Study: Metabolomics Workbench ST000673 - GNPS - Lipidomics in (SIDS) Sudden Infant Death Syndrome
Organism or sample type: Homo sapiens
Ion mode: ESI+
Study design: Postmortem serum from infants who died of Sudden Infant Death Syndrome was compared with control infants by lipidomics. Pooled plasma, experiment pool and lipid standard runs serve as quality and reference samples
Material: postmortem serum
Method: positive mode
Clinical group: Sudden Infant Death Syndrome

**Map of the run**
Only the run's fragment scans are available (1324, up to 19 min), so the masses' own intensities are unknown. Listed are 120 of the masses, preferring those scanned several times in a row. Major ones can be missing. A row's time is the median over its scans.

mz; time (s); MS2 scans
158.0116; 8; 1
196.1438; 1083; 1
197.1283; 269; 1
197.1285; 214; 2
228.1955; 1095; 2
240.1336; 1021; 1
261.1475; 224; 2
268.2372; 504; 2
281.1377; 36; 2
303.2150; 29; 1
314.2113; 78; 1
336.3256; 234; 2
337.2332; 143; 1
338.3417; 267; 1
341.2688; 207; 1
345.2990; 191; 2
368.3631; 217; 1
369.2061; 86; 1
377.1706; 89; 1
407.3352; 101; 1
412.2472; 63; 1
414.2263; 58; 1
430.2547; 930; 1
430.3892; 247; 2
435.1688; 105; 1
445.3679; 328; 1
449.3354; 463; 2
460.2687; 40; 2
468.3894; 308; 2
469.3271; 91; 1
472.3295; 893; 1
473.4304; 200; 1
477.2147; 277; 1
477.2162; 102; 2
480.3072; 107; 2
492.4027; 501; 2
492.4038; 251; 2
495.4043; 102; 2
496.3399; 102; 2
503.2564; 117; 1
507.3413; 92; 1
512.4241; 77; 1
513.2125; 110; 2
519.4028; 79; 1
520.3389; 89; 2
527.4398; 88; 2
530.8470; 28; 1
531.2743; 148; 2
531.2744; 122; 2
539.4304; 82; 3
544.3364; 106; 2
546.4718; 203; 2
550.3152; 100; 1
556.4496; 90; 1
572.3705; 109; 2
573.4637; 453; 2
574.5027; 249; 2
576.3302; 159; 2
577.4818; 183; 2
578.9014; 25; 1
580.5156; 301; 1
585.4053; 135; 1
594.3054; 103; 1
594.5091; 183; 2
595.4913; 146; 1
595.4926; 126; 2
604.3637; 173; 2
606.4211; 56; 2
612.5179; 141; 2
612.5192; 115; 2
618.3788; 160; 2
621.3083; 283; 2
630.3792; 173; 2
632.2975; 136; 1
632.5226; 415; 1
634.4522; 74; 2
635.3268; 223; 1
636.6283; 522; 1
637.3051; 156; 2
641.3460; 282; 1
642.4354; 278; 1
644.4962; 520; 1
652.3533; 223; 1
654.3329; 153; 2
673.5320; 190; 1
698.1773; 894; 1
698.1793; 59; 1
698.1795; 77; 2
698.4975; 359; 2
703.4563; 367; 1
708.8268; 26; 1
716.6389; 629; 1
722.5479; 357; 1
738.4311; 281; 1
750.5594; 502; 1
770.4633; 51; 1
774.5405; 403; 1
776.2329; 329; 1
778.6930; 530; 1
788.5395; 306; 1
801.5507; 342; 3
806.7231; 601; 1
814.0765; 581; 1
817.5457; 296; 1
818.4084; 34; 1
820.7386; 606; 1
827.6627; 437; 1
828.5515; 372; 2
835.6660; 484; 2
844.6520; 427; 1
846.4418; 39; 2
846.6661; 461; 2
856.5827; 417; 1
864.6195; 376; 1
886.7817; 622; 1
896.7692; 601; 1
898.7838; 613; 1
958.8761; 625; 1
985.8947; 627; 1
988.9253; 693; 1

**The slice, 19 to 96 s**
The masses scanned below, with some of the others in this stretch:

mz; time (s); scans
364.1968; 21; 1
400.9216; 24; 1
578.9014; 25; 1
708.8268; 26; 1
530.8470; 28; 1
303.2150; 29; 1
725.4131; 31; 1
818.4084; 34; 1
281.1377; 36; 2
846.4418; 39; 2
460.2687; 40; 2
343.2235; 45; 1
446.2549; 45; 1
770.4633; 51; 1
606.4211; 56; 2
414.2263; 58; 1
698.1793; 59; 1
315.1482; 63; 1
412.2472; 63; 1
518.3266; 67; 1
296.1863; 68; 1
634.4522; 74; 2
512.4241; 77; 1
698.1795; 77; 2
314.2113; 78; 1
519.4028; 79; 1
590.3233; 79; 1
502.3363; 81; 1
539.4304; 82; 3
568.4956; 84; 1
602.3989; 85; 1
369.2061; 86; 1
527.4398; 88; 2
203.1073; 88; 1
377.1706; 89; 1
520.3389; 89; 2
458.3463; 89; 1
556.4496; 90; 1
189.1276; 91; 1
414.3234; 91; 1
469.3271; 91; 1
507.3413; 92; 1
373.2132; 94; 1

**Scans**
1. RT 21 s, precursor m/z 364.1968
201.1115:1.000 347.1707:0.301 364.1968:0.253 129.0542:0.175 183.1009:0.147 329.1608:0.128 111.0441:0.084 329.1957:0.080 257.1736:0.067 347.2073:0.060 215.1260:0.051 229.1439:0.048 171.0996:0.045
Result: Likely formula C16H26O8 ([M+NH4]+, ion C16H30NO8+). (p = 0.97).
Annotated peaks:
m/z 364.1968 C16H30NO8+ precursor
m/z 347.1707 C16H27O8+ (NH3 lost)
m/z 329.1608 C16H25O7+ (H2O + NH3 lost)
m/z 257.1736 C14H25O4+
m/z 229.1439 C12H21O4+
m/z 201.1115 C10H17O4+
m/z 183.1009 C10H15O3+
m/z 129.0542 C6H9O3+
m/z 111.0441 C6H7O2+
Candidates for C16H26O8 [M+NH4]+, with the chance of each:
6-[4-(5-carboxypentanoyloxy)butoxy]-6-oxohexanoic acid, O=C(O)CCCCC(=O)OCCCCOC(=O)CCCCC(=O)O: 45%
6-[3-(5-carboxypentanoyloxy)butoxy]-6-oxohexanoic acid, CC(CCOC(=O)CCCCC(=O)O)OC(=O)CCCCC(=O)O: 21%
CC(COC(=O)CCCCC(=O)O)COC(=O)CCCCC(=O)O: 6%
other: 28%

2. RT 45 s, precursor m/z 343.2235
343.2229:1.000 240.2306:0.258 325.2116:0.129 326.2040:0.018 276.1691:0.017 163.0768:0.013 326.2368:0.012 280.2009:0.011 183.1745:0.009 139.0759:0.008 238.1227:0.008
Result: Best ion formula, uncertain: C20H32NaO3+.

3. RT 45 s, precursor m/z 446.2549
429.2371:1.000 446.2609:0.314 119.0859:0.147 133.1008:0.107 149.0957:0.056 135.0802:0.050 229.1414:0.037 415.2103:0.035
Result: Low-mass fragments fit 133.1008 C10H13+, 119.0859 C9H11+. Formula: undetermined. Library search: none.

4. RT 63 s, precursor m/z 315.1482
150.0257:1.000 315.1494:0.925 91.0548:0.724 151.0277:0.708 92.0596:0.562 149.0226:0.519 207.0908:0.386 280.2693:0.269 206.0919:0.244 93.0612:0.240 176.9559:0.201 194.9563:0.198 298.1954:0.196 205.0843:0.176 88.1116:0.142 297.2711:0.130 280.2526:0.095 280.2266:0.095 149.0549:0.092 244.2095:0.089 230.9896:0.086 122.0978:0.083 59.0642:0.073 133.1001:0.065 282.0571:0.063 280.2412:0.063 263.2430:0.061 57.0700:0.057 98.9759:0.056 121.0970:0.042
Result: Low-mass fragments fit 91.0548 C7H7+, 88.1116 C5H14N+, 57.0700 C4H9+. Often a marker: 91.0548 (benzyl or tropylium); isomers are possible. Formula: undetermined. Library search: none.

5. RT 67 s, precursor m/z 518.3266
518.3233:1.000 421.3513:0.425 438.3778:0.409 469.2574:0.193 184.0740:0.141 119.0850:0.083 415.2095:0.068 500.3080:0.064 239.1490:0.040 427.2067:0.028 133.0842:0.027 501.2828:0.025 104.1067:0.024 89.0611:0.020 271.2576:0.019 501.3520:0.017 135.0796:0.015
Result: LPC 18:3, C26H48NO7P, [M+H]+; lysophosphatidylcholine by its class-specific fragments. The chain is known only by its carbons and double bonds.
Annotated peaks:
m/z 518.3233 C26H49NO7P+ precursor
m/z 184.0740 C5H15NO4P+
m/z 119.0850 C9H11+
m/z 104.1067 C5H14NO+

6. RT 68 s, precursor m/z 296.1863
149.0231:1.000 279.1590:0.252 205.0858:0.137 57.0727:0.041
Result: Tentative formulas, best first: C16H26NO4+ 0.66. Top candidate: [M+NH4]+ of C16H22O4. Assuming C16H26NO4+: assigned ions: 279.1590 C16H23O4+, 149.0231 C8H5O3+. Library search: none.

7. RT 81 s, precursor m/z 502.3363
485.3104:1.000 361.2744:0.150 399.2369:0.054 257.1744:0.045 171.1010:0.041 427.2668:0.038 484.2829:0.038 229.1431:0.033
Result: Mass differences fit NH3 to 485.3104. Tentative formulas, best first: C26H48NO8+ 0.87. Top candidate: [M+NH4]+ of C26H44O8. Assuming C26H48NO8+: assigned product ions: 485.3104 C26H45O8+, 399.2369 C21H35O7+, 361.2744 C23H37O3+, 257.1744 C14H25O4+, 171.1010 C9H15O3+. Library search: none.

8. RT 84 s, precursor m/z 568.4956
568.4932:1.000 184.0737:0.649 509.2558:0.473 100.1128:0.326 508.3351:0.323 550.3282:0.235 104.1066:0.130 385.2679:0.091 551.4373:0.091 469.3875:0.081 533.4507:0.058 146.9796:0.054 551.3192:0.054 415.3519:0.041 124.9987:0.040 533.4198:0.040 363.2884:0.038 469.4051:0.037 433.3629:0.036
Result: Low-mass fragments fit 104.1066 C5H14NO+, 100.1128 C6H14N+. Often a marker: 104.1066 (choline); isomers are possible. Formula: undetermined. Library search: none.

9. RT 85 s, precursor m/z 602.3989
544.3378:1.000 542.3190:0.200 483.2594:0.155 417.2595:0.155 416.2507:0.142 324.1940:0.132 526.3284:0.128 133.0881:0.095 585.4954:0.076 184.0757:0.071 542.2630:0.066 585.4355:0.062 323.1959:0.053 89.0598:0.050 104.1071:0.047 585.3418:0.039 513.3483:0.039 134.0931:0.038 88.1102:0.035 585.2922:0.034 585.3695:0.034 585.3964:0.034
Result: Tentative formulas, best first: C28H61NO10P+ 0.15. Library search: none.

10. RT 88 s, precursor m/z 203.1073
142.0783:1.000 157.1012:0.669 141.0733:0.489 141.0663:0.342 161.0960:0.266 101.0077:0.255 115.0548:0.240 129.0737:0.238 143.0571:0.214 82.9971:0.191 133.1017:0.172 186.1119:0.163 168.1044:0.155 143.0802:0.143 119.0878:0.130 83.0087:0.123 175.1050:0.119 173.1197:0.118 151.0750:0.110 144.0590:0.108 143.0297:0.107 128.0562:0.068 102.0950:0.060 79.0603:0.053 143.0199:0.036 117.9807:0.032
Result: Mass differences fit C2H2O to 161.0960, CH2O2 to 157.1012. Low-mass fragments fit 157.1012 C12H13+, 133.1017 C10H13+, 115.0548 C9H7+. Formula: undetermined. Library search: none.

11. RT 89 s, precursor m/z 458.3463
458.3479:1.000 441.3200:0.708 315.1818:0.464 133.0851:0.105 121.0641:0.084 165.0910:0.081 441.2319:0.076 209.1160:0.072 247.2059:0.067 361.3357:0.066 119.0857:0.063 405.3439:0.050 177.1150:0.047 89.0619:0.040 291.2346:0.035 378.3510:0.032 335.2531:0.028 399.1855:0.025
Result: Likely formula C25H44O6 ([M+NH4]+, ion C25H48NO6+). (p = 0.96). Class: Benzene and substituted derivatives.
Annotated peaks:
m/z 458.3479 C25H48NO6+ precursor
m/z 441.3200 C25H45O6+ (NH3 lost)
m/z 315.1818 C16H27O6+
m/z 247.2059 C17H27O+
m/z 165.0910 C10H13O2+
m/z 121.0641 C8H9O+
m/z 119.0857 C9H11+
Candidates for C25H44O6 [M+NH4]+, with the chance of each:
CCCCCCC(C)(C)c1ccc(OCCOCCOCCOCCOCCO)cc1: 50%
CCCCCCCCCc1ccc(OCCOCCOCCOCCOCCO)cc1: 6%
CCC(C)CCC(CC)c1ccc(OCCOCCOCCOCCOCCO)cc1: 4%
CCCCCC(C)(CC)c1ccc(OCCOCCOCCOCCOCCO)cc1: 4%
other: 36%

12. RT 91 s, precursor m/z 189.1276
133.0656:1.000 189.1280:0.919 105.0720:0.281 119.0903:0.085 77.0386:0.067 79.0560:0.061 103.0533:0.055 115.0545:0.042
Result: The ion is C13H17O+. (p = 0.99).
Annotated peaks:
m/z 189.1280 C13H17O+ precursor
m/z 133.0656 C9H9O+ (C4H8 lost)
m/z 115.0545 C9H7+ (C4H10O lost)
m/z 103.0533 C8H7+ (C5H10O lost)
m/z 77.0386 C6H5+
Candidates for C13H16O [M+H]+, with the chance of each:
1-(4-ethylphenyl)-3-methylbut-2-en-1-one, CCc1ccc(C(=O)C=C(C)C)cc1: 12%
other: 88%

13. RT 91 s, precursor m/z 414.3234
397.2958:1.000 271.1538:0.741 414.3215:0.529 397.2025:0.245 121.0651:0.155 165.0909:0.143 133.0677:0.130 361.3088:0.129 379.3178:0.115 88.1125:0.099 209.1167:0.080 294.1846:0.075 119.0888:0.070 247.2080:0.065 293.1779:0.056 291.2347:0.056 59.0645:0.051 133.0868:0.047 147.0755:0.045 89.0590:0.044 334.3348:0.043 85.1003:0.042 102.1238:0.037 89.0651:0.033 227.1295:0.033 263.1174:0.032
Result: Likely formula C23H40O5 ([M+NH4]+, ion C23H44NO5+). (p = 0.91).
Annotated peaks:
m/z 414.3215 C23H44NO5+ precursor
m/z 397.2958 C23H41O5+ (NH3 lost)
m/z 271.1538 C14H23O5+
m/z 209.1167 C12H17O3+
m/z 165.0909 C10H13O2+
m/z 121.0651 C8H9O+
m/z 85.1003 C6H13+
Candidates for C23H40O5 [M+NH4]+, with the chance of each:
CCCCCCC(C)(C)c1ccc(OCCOCCOCCOCCO)cc1: 31%
nonoxynol 4, CCCCCCCCCc1ccc(OCCOCCOCCOCCO)cc1: 18%
CC(C)CCCCCCc1ccc(OCCOCCOCCOCCO)cc1: 5%
CCCCCC(C)(CC)c1ccc(OCCOCCOCCOCCO)cc1: 3%
other: 43%

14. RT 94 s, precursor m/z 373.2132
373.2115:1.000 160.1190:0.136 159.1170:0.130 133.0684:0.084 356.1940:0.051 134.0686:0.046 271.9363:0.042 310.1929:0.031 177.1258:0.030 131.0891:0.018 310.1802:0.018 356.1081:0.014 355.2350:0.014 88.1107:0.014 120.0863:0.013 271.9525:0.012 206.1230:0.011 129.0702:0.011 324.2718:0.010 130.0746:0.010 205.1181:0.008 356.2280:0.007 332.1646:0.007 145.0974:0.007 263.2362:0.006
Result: Low-mass fragments fit 159.1170 C12H15+, 129.0702 C10H9+. Formula: undetermined. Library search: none.

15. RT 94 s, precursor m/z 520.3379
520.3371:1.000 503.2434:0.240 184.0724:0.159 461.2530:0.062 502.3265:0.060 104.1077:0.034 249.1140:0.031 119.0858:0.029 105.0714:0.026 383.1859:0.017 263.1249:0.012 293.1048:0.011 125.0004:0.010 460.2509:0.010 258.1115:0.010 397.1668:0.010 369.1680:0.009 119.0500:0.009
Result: Lipid: LPC 18:2 (C26H50NO7P, [M+H]+). The chain is known only by its carbons and double bonds.
Annotated peaks:
m/z 520.3371 C26H51NO7P+ precursor
m/z 502.3265 C26H49NO6P+ (H2O lost)
m/z 249.1140 C14H17O4+
m/z 184.0724 C5H15NO4P+
m/z 125.0004 C2H6O4P+
m/z 119.0858 C9H11+
m/z 104.1077 C5H14NO+

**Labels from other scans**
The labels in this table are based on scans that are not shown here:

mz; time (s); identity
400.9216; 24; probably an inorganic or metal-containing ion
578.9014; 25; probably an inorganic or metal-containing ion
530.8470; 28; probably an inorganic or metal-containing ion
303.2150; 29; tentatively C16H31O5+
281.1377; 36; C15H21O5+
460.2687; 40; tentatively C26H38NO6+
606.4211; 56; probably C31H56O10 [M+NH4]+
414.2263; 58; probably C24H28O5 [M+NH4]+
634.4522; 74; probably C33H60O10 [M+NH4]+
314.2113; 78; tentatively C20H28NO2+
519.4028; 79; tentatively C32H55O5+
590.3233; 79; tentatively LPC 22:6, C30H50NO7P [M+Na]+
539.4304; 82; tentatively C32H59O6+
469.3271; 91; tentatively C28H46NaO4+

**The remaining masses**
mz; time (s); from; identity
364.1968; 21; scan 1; probably C16H26O8 [M+NH4]+
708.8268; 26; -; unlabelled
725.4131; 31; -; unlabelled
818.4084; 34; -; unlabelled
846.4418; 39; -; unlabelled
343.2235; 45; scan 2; tentatively C20H32NaO3+
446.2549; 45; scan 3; unlabelled
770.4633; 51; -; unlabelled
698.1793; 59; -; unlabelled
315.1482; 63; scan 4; unlabelled
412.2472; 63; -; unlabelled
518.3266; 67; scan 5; LPC 18:3, C26H48NO7P [M+H]+
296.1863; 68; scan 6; unlabelled
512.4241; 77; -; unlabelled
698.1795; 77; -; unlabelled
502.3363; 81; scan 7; unlabelled
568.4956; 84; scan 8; unlabelled
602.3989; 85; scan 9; unlabelled
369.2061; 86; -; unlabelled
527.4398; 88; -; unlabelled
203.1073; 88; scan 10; unlabelled
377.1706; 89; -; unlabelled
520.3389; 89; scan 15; LPC 18:2, C26H50NO7P [M+H]+
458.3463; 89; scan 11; probably C25H44O6 [M+NH4]+
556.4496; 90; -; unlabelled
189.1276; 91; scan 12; C13H17O+
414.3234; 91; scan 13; probably C23H40O5 [M+NH4]+
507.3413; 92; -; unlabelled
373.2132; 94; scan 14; unlabelled